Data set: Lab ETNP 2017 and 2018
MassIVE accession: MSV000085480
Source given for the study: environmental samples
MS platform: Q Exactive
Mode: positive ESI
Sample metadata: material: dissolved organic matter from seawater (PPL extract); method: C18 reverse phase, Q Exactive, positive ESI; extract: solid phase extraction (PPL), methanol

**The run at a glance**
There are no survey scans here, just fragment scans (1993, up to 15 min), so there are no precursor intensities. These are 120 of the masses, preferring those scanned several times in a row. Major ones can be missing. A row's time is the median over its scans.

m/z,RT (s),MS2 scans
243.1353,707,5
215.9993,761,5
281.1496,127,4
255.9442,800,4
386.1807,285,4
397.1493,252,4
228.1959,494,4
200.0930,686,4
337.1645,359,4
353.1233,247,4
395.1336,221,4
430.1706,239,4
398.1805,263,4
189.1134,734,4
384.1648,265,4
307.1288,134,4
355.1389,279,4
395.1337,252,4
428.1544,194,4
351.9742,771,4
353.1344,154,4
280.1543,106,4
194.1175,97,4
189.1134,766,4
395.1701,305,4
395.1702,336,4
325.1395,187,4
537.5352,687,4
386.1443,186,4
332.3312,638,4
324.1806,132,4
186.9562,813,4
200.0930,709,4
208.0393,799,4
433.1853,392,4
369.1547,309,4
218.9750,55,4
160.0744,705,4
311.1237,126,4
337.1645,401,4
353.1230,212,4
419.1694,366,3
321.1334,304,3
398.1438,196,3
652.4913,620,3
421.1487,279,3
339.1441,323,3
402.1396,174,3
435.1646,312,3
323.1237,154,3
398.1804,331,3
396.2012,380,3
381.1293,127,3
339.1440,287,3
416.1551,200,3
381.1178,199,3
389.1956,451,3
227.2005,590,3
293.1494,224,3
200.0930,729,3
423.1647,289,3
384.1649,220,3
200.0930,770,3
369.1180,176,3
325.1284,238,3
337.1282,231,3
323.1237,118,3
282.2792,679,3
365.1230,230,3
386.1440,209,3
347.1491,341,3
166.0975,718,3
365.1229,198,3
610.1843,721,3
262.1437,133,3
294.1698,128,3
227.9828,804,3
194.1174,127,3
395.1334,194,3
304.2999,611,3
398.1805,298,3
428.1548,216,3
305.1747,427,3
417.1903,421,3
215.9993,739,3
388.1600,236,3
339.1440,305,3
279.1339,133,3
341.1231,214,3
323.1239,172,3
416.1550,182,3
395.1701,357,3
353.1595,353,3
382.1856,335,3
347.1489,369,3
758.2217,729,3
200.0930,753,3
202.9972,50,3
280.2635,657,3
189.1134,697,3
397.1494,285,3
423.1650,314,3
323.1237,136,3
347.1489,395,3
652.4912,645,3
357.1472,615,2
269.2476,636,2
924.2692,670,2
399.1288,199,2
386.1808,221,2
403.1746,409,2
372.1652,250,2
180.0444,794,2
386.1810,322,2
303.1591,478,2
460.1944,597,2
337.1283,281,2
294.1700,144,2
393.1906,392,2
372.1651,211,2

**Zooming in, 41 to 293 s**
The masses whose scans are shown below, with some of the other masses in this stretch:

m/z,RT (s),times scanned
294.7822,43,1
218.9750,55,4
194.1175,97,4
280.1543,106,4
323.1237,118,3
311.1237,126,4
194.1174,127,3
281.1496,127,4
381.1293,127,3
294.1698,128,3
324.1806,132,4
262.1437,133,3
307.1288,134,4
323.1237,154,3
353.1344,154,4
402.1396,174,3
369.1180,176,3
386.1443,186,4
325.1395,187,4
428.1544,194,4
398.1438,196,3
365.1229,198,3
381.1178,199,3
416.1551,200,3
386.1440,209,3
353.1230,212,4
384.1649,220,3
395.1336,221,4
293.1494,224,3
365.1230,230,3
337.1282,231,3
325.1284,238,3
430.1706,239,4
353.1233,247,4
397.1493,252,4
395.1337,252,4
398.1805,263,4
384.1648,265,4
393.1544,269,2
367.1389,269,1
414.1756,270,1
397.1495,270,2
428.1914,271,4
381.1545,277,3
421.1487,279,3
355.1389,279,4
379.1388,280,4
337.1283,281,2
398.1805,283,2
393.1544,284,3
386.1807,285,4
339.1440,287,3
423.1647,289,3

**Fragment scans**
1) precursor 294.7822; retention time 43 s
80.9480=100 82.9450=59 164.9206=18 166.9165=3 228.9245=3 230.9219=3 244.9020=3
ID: Likely inorganic or metal-containing ion.

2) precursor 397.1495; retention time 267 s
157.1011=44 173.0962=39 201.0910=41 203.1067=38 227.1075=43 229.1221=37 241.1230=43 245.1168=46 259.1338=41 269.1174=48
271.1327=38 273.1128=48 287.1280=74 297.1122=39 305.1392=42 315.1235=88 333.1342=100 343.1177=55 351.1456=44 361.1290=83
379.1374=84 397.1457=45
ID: Ion C19H25O9+, likely [M+H]+ of C19H24O9; structure open.

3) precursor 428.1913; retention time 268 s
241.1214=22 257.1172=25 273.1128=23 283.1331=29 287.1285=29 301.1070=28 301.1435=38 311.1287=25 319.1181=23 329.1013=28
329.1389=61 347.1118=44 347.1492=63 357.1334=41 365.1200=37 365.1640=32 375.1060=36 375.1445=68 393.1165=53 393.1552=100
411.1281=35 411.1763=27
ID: Ion C20H30NO9+, likely [M+NH4]+ of C20H26O9; structure open.

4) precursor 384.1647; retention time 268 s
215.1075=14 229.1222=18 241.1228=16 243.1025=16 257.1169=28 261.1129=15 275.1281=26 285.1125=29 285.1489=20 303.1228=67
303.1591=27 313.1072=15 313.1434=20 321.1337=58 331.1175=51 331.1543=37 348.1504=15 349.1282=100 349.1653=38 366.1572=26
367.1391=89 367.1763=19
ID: Assigned ions: 367.1391 C18H23O8+, 349.1282 C18H21O7+. Ion C18H26NO8+, likely [M+NH4]+ of C18H22O8; structure open.

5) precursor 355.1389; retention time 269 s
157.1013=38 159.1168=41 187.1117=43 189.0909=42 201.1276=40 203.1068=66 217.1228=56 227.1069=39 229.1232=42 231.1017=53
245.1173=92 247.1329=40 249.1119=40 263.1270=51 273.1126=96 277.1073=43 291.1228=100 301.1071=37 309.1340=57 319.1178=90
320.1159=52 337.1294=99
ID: Ion C17H23O8+, likely [M+H]+ of C17H22O8; structure open.

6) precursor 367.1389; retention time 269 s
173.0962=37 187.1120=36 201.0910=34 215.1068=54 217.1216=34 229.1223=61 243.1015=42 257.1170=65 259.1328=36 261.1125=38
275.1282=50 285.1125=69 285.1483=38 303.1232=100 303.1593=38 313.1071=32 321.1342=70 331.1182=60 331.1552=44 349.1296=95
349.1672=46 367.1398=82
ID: Composition C18H23O8+; not identified further.

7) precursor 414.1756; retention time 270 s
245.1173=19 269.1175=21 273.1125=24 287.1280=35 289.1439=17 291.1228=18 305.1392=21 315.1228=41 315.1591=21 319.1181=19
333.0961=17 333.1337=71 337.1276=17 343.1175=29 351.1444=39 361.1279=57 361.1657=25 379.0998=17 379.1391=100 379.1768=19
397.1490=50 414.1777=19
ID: Ion C19H28NO9+, likely [M+NH4]+ of C19H24O9; structure open.

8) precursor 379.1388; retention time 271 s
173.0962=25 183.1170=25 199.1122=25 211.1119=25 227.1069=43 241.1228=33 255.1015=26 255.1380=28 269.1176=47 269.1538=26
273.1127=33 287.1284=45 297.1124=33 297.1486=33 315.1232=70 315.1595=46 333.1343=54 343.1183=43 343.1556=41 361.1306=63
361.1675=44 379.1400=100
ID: Peaks explained: 333.1343 C18H21O6+, 315.1232 C18H19O5+, 269.1176 C17H17O3+. Composition C19H23O8+; not identified further.

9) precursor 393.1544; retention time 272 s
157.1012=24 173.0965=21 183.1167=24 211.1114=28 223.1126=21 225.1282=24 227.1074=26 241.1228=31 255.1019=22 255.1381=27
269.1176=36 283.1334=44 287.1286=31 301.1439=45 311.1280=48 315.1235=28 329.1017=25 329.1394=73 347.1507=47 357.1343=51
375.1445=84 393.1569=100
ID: Peaks explained: 375.1445 C20H23O7+, 357.1343 C20H21O6+, 329.1394 C19H21O5+. Composition C20H25O8+; not identified further.

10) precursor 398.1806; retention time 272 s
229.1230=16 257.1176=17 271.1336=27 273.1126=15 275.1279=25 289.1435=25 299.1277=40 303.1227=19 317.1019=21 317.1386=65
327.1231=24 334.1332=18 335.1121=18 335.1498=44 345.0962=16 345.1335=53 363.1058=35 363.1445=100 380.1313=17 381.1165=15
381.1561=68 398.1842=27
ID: Peaks explained: 363.1445 C19H23O7+, 345.1335 C19H21O6+, 317.1386 C18H21O5+. Ion C19H28NO8+, likely [M+NH4]+ of C19H24O8; structure open.

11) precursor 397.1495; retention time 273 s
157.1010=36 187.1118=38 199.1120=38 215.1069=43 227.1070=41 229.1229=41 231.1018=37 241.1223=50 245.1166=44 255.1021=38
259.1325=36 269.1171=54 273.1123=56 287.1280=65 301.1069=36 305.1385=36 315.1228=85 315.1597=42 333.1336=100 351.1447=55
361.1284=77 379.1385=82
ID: Composition C19H25O9+; not identified further.

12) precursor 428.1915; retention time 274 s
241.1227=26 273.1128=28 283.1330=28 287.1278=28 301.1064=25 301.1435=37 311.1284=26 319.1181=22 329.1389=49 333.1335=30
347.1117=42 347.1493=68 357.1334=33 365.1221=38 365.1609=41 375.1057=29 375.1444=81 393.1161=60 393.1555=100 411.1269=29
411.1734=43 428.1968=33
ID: Ion C20H30NO9+, likely [M+NH4]+ of C20H26O9; structure open.

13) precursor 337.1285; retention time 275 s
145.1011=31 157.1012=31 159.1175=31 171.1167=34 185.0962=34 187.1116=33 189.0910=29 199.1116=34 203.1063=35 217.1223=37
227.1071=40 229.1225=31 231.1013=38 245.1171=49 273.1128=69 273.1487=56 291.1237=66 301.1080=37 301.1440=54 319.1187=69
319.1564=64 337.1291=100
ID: Appears at about the same time as scan 5, and together they fit one molecule, C17H22O8, as [M+H]+ there and [M+H-H2O]+ here. The ion is then C17H21O7+.

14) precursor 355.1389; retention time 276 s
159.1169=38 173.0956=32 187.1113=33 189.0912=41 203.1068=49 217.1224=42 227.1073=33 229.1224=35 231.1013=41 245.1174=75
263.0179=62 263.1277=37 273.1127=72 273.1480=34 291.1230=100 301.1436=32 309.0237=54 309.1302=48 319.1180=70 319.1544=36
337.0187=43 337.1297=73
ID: Fragments: 291.1230 C16H19O5+, 273.1127 C16H17O4+, 245.1174 C15H17O3+. Ion C17H23O8+, likely [M+H]+ of C17H22O8; structure open.

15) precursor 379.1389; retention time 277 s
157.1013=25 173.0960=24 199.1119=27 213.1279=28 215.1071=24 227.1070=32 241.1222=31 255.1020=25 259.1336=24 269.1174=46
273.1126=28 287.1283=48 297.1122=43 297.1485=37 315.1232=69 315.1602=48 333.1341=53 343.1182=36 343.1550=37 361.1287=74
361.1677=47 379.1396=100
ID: Composition C19H23O8+; not identified further.

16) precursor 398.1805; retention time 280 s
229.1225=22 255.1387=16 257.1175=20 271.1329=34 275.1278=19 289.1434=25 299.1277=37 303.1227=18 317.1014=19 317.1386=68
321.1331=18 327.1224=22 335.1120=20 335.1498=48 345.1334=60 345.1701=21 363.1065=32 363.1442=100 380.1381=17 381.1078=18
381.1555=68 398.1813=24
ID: Ion C19H28NO8+, likely [M+NH4]+ of C19H24O8; structure open.

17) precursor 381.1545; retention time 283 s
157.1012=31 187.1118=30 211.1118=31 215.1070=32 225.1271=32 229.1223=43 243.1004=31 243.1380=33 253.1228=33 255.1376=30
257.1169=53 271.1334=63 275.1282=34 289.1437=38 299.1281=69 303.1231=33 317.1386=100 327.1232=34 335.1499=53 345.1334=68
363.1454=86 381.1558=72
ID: Peaks explained: 345.1334 C19H21O6+, 335.1499 C18H23O6+, 317.1386 C18H21O5+, 299.1281 C18H19O4+, 271.1334 C17H19O3+, 257.1169 C16H17O3+. Ion C19H25O8+, likely [M+H]+ of C19H24O8; structure open.

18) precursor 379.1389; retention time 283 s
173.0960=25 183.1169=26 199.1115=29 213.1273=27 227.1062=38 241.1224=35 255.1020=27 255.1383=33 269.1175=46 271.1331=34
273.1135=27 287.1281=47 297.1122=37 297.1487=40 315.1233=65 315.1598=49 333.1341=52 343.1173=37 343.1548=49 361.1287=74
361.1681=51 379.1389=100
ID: Assigned ions: 361.1287 C19H21O7+, 315.1233 C18H19O5+. Composition C19H23O8+; not identified further.

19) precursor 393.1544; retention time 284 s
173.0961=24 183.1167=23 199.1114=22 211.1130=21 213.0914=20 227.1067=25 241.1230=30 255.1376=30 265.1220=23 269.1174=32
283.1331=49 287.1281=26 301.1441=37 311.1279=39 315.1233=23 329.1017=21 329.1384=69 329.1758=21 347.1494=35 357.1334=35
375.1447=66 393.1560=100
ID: Assigned ions: 375.1447 C20H23O7+, 357.1334 C20H21O6+, 329.1384 C19H21O5+, 311.1279 C19H19O4+, 301.1441 C18H21O4+, 283.1331 C18H19O3+. Composition C20H25O8+; not identified further.

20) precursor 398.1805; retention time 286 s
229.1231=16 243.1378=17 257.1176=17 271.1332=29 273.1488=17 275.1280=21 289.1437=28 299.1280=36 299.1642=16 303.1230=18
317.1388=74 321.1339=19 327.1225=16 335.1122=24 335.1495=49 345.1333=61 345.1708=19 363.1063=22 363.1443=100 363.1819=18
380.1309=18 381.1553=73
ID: Ion C19H28NO8+, likely [M+NH4]+ of C19H24O8; structure open.

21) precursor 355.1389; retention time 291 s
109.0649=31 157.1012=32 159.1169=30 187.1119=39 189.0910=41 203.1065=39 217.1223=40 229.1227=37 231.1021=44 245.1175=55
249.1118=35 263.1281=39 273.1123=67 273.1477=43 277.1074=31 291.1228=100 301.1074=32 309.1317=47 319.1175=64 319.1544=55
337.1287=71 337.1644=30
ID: Ion C17H23O8+, likely [M+H]+ of C17H22O8; structure open.

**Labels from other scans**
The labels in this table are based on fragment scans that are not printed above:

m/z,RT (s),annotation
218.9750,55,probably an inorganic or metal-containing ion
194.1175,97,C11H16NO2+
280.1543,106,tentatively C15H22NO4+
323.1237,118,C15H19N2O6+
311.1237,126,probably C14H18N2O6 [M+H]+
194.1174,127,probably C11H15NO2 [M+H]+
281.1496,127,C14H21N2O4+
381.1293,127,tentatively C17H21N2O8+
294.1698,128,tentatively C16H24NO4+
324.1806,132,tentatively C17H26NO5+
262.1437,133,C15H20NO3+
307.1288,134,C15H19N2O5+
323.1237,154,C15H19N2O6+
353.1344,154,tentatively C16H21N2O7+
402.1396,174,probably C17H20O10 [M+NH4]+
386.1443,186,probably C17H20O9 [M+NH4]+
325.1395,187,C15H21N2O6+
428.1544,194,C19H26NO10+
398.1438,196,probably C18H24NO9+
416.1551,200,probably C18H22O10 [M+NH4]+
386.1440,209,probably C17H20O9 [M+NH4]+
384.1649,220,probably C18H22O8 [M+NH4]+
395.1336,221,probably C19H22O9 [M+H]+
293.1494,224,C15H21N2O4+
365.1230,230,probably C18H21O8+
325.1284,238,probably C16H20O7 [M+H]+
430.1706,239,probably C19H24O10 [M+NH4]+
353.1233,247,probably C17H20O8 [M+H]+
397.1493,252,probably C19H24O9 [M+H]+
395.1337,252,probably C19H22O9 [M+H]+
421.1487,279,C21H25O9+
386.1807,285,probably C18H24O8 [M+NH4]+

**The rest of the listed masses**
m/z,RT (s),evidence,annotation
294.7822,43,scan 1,probably an inorganic or metal-containing ion
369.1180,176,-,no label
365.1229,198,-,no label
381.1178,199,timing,probably [M+H-H2O]+ of the molecule that gives 416.1551 (C18H22O10)
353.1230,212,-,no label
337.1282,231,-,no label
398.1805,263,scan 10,probably C19H24O8 [M+NH4]+
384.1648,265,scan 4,probably C18H22O8 [M+NH4]+
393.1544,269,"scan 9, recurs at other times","C20H25O8+ (perhaps background, or a peak's tail)"
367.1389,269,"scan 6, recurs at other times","C18H23O8+ (perhaps background, or a peak's tail)"
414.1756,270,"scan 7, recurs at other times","probably C19H24O9 [M+NH4]+ (perhaps background, or a peak's tail)"
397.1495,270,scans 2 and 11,probably C19H24O9 [M+H]+
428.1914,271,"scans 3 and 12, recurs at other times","probably C20H26O9 [M+NH4]+ (perhaps background, or a peak's tail)"
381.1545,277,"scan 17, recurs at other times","probably C19H24O8 [M+H]+ (perhaps background, or a peak's tail)"
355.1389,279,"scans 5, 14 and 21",probably C17H22O8 [M+H]+
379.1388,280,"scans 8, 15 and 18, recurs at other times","C19H23O8+ (perhaps background, or a peak's tail)"
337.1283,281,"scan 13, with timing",probably [M+H-H2O]+ of the molecule that gives 355.1389 (C17H22O8)
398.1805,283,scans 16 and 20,probably C19H24O8 [M+NH4]+
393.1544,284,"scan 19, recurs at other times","C20H25O8+ (perhaps background, or a peak's tail)"
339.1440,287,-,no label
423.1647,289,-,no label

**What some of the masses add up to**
- At 200 s, 2 masses probably come from one molecule, C18H22O10: 416.1551 [M+NH4]+ and 381.1178 [M+H-H2O]+.
- At 279 s, 2 masses probably come from one molecule, C17H22O8: 355.1389 [M+H]+ and 337.1283 [M+H-H2O]+.